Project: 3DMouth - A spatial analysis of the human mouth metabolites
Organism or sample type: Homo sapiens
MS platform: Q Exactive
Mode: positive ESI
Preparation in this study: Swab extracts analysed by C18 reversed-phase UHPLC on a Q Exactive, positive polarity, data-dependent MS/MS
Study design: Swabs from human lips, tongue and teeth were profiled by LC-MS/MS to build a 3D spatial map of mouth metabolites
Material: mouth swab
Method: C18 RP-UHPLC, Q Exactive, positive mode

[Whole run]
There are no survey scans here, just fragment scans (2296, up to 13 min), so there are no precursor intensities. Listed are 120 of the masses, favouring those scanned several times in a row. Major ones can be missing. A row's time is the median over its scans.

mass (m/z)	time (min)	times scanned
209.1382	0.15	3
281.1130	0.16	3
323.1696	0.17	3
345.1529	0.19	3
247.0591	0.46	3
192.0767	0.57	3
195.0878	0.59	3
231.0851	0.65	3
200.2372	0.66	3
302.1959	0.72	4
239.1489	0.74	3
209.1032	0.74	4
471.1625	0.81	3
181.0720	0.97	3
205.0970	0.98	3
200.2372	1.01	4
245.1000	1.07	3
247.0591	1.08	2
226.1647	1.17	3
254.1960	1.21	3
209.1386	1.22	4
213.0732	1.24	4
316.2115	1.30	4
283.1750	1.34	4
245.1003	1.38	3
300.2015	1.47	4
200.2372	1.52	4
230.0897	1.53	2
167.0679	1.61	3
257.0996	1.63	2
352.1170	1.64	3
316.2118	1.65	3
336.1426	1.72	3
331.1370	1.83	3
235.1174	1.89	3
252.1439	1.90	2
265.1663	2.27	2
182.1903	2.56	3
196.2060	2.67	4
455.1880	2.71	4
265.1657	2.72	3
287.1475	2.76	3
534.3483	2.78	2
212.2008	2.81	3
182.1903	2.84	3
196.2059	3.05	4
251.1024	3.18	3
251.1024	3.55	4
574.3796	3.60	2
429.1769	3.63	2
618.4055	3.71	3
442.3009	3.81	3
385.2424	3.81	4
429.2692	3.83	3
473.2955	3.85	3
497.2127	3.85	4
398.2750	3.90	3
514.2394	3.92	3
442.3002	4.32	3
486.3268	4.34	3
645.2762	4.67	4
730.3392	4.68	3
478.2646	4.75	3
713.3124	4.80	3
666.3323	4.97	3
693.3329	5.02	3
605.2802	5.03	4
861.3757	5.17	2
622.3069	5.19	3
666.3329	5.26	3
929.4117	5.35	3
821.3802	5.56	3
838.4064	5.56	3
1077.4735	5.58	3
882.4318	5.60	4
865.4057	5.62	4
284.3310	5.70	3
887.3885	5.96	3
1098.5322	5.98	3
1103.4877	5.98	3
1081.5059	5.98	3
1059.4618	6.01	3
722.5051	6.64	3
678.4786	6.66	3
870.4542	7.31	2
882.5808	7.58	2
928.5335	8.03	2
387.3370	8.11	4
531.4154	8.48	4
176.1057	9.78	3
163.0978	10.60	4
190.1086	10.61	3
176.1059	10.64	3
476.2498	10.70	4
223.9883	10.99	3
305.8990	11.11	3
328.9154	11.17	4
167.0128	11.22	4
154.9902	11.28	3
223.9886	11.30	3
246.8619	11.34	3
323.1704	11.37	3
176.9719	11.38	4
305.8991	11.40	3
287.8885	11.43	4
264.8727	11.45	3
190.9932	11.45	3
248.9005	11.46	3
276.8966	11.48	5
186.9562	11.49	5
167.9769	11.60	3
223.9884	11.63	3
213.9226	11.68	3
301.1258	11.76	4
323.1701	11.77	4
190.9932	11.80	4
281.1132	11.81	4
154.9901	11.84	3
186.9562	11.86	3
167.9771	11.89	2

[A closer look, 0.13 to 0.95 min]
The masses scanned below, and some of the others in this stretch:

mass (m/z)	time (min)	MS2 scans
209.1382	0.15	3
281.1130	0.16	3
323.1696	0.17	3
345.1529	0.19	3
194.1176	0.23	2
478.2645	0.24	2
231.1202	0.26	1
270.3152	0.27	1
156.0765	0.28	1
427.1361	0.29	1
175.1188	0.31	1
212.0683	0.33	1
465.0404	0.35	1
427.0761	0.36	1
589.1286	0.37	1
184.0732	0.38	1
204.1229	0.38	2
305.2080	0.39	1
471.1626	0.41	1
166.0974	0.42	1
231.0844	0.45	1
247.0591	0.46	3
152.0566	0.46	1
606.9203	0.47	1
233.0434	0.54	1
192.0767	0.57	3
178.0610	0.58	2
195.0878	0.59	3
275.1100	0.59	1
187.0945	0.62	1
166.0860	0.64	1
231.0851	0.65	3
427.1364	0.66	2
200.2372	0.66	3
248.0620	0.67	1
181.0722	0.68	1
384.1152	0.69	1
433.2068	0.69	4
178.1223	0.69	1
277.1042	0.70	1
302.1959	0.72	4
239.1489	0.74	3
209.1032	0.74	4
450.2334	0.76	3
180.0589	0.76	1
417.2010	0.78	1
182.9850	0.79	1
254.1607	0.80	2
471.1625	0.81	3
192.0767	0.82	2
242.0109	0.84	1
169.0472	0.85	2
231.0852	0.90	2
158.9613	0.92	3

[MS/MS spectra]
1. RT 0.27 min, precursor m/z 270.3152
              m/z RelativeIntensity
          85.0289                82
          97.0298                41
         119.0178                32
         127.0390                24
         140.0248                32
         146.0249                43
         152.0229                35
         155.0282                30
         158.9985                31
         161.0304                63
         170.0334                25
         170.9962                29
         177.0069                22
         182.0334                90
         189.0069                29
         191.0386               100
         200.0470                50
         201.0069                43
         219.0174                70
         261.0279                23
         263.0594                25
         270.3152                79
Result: Ion formula probably C18H40N+. A better scan would help confirm this. Much of the strong signal is not assigned to this ion.

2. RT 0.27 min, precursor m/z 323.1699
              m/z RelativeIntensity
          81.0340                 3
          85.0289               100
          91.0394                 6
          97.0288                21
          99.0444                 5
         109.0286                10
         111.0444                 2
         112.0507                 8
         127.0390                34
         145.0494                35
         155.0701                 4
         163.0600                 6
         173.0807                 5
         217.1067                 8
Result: Likely formula C14H26O8 ([M+H]+, ion C14H27O8+). Estimated probability 0.74.
Peak formulas, by exact mass:
85.0289 = C4H5O2+
91.0394 = C3H7O3+
97.0288 = C5H5O2+
99.0444 = C5H7O2+
109.0286 = C6H5O2+
127.0390 = C6H7O3+
145.0494 = C6H9O4+
163.0600 = C6H11O5+
217.1067 = C10H17O5+

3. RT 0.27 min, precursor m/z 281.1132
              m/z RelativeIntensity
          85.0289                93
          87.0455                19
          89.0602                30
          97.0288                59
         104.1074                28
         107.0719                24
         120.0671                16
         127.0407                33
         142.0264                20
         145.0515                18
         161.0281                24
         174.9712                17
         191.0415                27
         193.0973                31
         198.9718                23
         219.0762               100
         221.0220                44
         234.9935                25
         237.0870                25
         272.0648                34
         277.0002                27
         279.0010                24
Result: Ion formula probably C13H17N2O5+. Estimated probability 0.50.
Possible structures for C13H18N2O6 [M+H-H2O]+ (probability):
Cc1ccc(NC(=O)OCCO)cc1NC(=O)OCCO: 14%
not listed: 86%
Peak formulas, by exact mass:
85.0289 = C4H5O2+
87.0455 = C4H7O2+
89.0602 = C4H9O2+
97.0288 = C5H5O2+
107.0719 = C4H11O3+
120.0671 = C4H10NO3+
127.0407 = C6H7O3+
145.0515 = C6H9O4+
193.0973 = C10H13N2O2+ (C3H4O3 lost)
219.0762 = C11H11N2O3+ (C2H6O2 lost)
237.0870 = C11H13N2O4+ (C2H4O lost)

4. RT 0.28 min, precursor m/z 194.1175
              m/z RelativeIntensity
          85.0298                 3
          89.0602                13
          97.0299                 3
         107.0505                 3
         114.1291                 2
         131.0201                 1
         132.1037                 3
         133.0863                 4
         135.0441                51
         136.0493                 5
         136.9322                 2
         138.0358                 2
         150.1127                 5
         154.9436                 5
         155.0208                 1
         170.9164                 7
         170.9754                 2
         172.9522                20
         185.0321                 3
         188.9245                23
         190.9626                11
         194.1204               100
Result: Losses from the precursor: C3H9N to 135.0441. By mass alone: 132.1037 C6H14NO2+, 97.0299 C5H5O2+, 89.0602 C4H9O2+, 85.0298 C4H5O2+. Often a marker: 89.0602 (polyethylene glycol unit); isomers are possible. Formula: undetermined. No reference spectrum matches.

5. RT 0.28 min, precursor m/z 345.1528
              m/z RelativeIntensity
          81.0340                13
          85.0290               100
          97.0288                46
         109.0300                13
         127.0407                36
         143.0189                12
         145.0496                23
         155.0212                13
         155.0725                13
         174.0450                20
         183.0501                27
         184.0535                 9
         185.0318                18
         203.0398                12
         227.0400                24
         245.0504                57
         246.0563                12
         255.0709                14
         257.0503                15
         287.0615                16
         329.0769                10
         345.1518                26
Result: Appears at about the same time as scan 2, and the two masses fit one molecule, C14H26O8, as [M+H]+ there and [M+Na]+ here. Without that clue: [M+H]+ of C16H24O8; best candidate, uncertain: 1,4,11,14-tetraoxacycloicosane-5,10,15,20-tetrone, O=C1CCCCC(=O)OCCOC(=O)CCCCC(=O)OCCO1. A better scan would help confirm this. Estimated probability 0.55.
Possible structures for C16H24O8 [M+H]+ (probability):
1,4,11,14-tetraoxacycloicosane-5,10,15,20-tetrone, O=C1CCCCC(=O)OCCOC(=O)CCCCC(=O)OCCO1: 55%
not listed: 45%
Peak formulas, by exact mass:
81.0340 = C5H5O+
85.0290 = C4H5O2+
97.0288 = C5H5O2+
109.0300 = C6H5O2+
127.0407 = C6H7O3+
145.0496 = C6H9O4+
183.0501 = C5H11O7+
345.1518 = C16H25O8+ (precursor)

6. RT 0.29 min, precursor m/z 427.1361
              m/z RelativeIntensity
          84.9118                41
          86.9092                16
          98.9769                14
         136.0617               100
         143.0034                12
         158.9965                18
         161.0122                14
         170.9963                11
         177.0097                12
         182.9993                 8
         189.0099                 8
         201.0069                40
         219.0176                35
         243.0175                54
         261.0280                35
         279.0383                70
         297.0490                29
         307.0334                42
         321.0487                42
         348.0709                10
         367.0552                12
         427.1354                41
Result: The ion is C18H28KO9+. Another ion of the same compound would help confirm this. Much of the strong signal is not assigned to this ion.

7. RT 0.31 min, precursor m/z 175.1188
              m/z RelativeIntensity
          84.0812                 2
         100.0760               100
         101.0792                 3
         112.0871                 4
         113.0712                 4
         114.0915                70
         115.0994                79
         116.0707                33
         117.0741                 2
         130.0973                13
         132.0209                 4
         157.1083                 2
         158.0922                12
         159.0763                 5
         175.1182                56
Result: [M+H]+ of C6H14N4O2; best candidate, uncertain: Arginine, NC(N)=NCCCC(N)C(=O)O. Estimated probability 0.64. Likely class: Carboxylic acids and derivatives.
Possible structures for C6H14N4O2 [M+H]+ (probability):
Arginine, NC(N)=NCCCC(N)C(=O)O: 64%
not listed: 36%
Peak formulas, by exact mass:
100.0760 = C5H10NO+ (CH5N3O lost)
112.0871 = C5H10N3+ (CH5NO2 lost)
116.0707 = C5H10NO2+ (CH5N3 lost)
130.0973 = C5H12N3O+ (CH3NO lost)
158.0922 = C6H12N3O2+ (NH3 lost)
175.1182 = C6H15N4O2+ (precursor)

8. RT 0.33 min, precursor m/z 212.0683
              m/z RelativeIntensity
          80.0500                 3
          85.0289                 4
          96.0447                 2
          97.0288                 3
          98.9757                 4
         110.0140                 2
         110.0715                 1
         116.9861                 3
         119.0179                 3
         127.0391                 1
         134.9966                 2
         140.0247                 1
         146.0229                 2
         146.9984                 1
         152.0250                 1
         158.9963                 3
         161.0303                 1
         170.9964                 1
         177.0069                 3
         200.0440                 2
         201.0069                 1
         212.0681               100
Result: By mass alone: 85.0289 C4H5O2+, 80.0500 C5H6N+. Formula: undetermined. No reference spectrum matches.

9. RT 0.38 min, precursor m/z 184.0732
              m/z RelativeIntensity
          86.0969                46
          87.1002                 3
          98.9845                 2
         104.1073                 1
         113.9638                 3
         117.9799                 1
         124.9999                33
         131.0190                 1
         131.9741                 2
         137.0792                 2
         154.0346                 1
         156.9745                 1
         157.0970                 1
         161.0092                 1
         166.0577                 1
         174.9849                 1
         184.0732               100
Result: Level 2: Phosphocholine | C5H15NO4P | [M]+ | C[N+](C)(C)CCOP(=O)(O)O. Compound class: Organic nitrogen compounds > Organonitrogen compounds.
Peak formulas, by exact mass:
86.0969 = C5H12N+ (H3PO4 lost)
98.9845 = H4O4P+ (C5H11N lost)
104.1073 = C5H14NO+ choline
124.9999 = C2H6O4P+ (C3H9N lost)
184.0732 = C5H15NO4P+ (precursor)

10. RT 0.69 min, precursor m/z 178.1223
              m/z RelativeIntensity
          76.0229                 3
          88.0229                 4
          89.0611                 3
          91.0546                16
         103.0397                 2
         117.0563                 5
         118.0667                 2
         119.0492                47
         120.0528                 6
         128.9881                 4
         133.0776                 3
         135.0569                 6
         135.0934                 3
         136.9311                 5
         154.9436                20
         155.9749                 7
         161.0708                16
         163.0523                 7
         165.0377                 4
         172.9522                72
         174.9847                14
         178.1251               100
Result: Losses from the precursor: C3H9N to 119.0492. By mass alone: 91.0546 C7H7+. Often a marker: 91.0546 (benzyl or tropylium); isomers are possible. Formula: undetermined. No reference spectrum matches.

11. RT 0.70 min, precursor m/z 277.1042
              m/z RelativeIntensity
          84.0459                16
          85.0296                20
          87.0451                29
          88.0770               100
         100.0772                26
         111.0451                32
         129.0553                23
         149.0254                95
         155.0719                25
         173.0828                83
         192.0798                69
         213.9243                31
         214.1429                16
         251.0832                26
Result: By mass alone: 100.0772 C5H10NO+, 88.0770 C4H10NO+, 87.0451 C4H7O2+, 85.0296 C4H5O2+, 84.0459 C4H6NO+. Often a marker: 84.0459 (glutamate or glutamine fragment); isomers are possible. Formula: undetermined. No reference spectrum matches.

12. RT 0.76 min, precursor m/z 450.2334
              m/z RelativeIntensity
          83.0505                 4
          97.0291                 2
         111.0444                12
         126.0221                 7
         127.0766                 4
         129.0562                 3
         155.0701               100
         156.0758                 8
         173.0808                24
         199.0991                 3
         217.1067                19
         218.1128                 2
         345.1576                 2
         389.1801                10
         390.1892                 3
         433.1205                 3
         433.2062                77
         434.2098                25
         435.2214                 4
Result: Likely 1,4,7,14,17,20-hexaoxacyclohexacosane-8,13,21,26-tetrone, O=C1CCCCC(=O)OCCOCCOC(=O)CCCCC(=O)OCCOCCO1 (C20H32O10, [M+NH4]+). Estimated probability 0.74. Likely class: Carboxylic acids and derivatives.
Possible structures for C20H32O10 [M+NH4]+ (probability):
1,4,7,14,17,20-hexaoxacyclohexacosane-8,13,21,26-tetrone, O=C1CCCCC(=O)OCCOCCOC(=O)CCCCC(=O)OCCOCCO1: 74%
not listed: 26%
Peak formulas, by exact mass:
111.0444 = C6H7O2+
217.1067 = C10H17O5+
389.1801 = C18H29O9+ (C2H7NO lost)
433.2062 = C20H33O10+ (NH3 lost)

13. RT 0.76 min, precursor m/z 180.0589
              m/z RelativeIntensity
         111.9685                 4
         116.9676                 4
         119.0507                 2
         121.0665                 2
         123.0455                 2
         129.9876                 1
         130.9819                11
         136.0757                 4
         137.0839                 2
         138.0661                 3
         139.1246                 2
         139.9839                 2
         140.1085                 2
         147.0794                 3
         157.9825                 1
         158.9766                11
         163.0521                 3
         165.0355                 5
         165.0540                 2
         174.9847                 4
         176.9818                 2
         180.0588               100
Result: Formula: undetermined. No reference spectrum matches.

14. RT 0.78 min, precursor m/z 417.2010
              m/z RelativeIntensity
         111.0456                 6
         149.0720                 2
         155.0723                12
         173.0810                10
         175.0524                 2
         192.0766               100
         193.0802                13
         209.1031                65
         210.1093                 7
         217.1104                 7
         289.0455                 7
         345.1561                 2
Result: Ion formula probably C18H25N8O4+. Another ion of the same compound would help confirm this. Estimated probability 0.71.
Peak formulas, by exact mass:
111.0456 = C6H7O2+
192.0766 = C9H10N3O2+
209.1031 = C9H13N4O2+
289.0455 = C9H5N8O4+

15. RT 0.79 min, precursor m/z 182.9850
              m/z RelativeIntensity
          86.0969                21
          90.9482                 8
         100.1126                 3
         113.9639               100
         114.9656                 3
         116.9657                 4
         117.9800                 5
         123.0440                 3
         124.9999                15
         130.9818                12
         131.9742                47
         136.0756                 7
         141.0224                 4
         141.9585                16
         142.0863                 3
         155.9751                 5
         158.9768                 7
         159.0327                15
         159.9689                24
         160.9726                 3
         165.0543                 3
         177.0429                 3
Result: Likely inorganic or metal-containing ion. Estimated probability 0.80.

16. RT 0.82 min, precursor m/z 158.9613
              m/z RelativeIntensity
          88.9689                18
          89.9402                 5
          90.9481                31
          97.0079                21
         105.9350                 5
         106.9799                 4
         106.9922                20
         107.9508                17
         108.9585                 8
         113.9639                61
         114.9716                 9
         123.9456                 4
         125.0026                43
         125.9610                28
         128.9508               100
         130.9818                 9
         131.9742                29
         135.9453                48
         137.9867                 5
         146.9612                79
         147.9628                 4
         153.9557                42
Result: Likely salt cluster ion. Estimated probability 0.80.

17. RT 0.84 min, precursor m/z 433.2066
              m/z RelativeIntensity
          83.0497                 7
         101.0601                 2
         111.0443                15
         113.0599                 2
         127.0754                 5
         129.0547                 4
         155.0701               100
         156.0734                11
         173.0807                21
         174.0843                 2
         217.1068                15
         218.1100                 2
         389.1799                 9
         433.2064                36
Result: [M+H]+ of C20H32O10; best candidate, uncertain: 1,4,7,14,17,20-hexaoxacyclohexacosane-8,13,21,26-tetrone, O=C1CCCCC(=O)OCCOCCOC(=O)CCCCC(=O)OCCOCCO1. Estimated probability 0.67. Likely class: Carboxylic acids and derivatives.
Possible structures for C20H32O10 [M+H]+ (probability):
1,4,7,14,17,20-hexaoxacyclohexacosane-8,13,21,26-tetrone, O=C1CCCCC(=O)OCCOCCOC(=O)CCCCC(=O)OCCOCCO1: 67%
not listed: 33%
Peak formulas, by exact mass:
83.0497 = C5H7O+
111.0443 = C6H7O2+
127.0754 = C7H11O2+
129.0547 = C6H9O3+
217.1068 = C10H17O5+
389.1799 = C18H29O9+ (C2H4O lost)
433.2064 = C20H33O10+ (precursor)

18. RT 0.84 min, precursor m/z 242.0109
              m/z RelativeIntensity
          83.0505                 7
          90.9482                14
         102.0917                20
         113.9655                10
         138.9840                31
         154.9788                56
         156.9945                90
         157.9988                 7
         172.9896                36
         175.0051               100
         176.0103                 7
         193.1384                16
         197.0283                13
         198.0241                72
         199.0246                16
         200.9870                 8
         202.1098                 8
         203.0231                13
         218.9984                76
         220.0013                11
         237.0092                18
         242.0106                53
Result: Likely iron adduct ion: FeC8H12NO4+. Estimated probability 0.91.

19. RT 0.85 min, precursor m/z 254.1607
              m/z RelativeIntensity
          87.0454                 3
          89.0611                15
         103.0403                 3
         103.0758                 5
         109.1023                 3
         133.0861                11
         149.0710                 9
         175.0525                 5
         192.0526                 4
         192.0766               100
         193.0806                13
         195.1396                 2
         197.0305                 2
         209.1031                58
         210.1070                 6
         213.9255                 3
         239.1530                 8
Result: Losses from the precursor: C2H7N to 209.1031. By mass alone: 89.0611 C4H9O2+. Often a marker: 89.0611 (polyethylene glycol unit); isomers are possible. Formula: undetermined. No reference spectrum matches.

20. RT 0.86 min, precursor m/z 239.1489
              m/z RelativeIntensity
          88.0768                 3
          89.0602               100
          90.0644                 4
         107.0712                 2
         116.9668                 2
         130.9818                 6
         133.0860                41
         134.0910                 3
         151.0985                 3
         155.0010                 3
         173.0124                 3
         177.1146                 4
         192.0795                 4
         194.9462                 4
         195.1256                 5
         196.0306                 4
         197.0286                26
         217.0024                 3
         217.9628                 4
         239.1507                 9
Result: Tentatively pentaethylene glycol, OCCOCCOCCOCCOCCO or a related isomer (C10H22O6, [M+H]+). Estimated probability 0.64. Likely class: Organooxygen compounds.
Possible structures for C10H22O6 [M+H]+ (probability):
pentaethylene glycol, OCCOCCOCCOCCOCCO: 43%
not listed: 57%
Peak formulas, by exact mass:
89.0602 = C4H9O2+
239.1507 = C10H23O6+ (precursor)

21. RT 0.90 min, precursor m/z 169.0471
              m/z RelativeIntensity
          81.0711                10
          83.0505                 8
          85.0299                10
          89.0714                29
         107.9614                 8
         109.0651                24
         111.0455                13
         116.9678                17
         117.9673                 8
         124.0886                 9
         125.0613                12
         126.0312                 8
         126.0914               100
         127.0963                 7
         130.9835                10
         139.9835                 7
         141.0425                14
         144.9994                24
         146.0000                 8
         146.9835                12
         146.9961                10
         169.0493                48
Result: Ion formula probably C6H10NaO4+. A better scan would help confirm this. Much of the strong signal is not assigned to this ion.

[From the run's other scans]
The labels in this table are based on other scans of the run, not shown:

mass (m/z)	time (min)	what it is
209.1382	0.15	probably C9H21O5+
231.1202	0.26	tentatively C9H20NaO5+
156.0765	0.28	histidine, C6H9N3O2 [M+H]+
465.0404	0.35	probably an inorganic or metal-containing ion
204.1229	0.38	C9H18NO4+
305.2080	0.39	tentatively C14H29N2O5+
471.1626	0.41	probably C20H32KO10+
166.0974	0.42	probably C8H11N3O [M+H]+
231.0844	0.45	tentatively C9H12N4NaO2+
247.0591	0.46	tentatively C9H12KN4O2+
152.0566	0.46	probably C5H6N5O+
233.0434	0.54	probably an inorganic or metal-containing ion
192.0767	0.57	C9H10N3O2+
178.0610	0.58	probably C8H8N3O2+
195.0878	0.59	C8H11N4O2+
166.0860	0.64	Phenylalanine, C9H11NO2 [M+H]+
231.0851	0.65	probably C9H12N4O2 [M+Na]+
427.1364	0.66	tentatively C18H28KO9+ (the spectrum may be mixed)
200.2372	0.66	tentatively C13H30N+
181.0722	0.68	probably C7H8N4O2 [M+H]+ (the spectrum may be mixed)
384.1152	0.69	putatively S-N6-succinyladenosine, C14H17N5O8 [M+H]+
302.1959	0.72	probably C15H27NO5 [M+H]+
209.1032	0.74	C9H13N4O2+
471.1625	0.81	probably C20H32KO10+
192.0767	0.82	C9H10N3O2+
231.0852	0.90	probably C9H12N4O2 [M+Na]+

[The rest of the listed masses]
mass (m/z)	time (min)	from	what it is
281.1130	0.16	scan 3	tentatively C13H17N2O5+
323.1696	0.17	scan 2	probably C14H26O8 [M+H]+
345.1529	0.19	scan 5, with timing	tentatively 1,4,11,14-tetraoxacycloicosane-5,10,15,20-tetrone, C16H24O8 [M+H]+, usually a lab contaminant, though it may just be [M+Na]+ of the molecule that gives 323.1696 (C14H26O8)
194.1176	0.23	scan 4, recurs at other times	unassigned (perhaps background, or a peak's tail)
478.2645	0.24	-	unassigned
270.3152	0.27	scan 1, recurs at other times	tentatively C18H40N+ (the spectrum may be mixed) (perhaps background, or a peak's tail)
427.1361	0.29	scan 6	probably C18H28KO9+ (the spectrum may be mixed)
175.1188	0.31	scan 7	tentatively Arginine, C6H14N4O2 [M+H]+
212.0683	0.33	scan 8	unassigned
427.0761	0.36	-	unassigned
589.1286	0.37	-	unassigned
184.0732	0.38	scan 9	putatively Phosphocholine, C5H15NO4P [M]+
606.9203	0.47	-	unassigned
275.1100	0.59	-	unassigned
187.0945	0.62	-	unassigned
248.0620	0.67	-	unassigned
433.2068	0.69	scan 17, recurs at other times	tentatively 1,4,7,14,17,20-hexaoxacyclohexacosane-8,13,21,26-tetrone, C20H32O10 [M+H]+, usually a lab contaminant (perhaps background, or a peak's tail)
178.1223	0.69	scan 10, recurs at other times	unassigned (perhaps background, or a peak's tail)
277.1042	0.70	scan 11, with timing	probably [M+K]+ of the molecule that gives 239.1489 (tentatively pentaethylene glycol or an isomer), usually a lab contaminant
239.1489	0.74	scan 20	tentatively pentaethylene glycol or an isomer, C10H22O6 [M+H]+, usually a lab contaminant
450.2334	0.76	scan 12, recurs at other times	likely 1,4,7,14,17,20-hexaoxacyclohexacosane-8,13,21,26-tetrone, C20H32O10 [M+NH4]+, usually a lab contaminant (perhaps background, or a peak's tail)
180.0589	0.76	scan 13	unassigned
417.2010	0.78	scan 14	tentatively C18H25N8O4+
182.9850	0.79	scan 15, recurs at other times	probably an inorganic or metal-containing ion (perhaps background, or a peak's tail)
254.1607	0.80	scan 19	unassigned
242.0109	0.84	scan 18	probably an iron adduct ion
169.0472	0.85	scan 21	tentatively C6H10NaO4+ (the spectrum may be mixed)
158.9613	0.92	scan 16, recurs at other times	probably a salt cluster ion (perhaps background, or a peak's tail)

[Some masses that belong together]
- At 0.74 min, 2 masses probably come from one molecule, tentatively pentaethylene glycol or an isomer (C10H22O6), usually a lab contaminant: 239.1489 [M+H]+ and 277.1042 [M+K]+.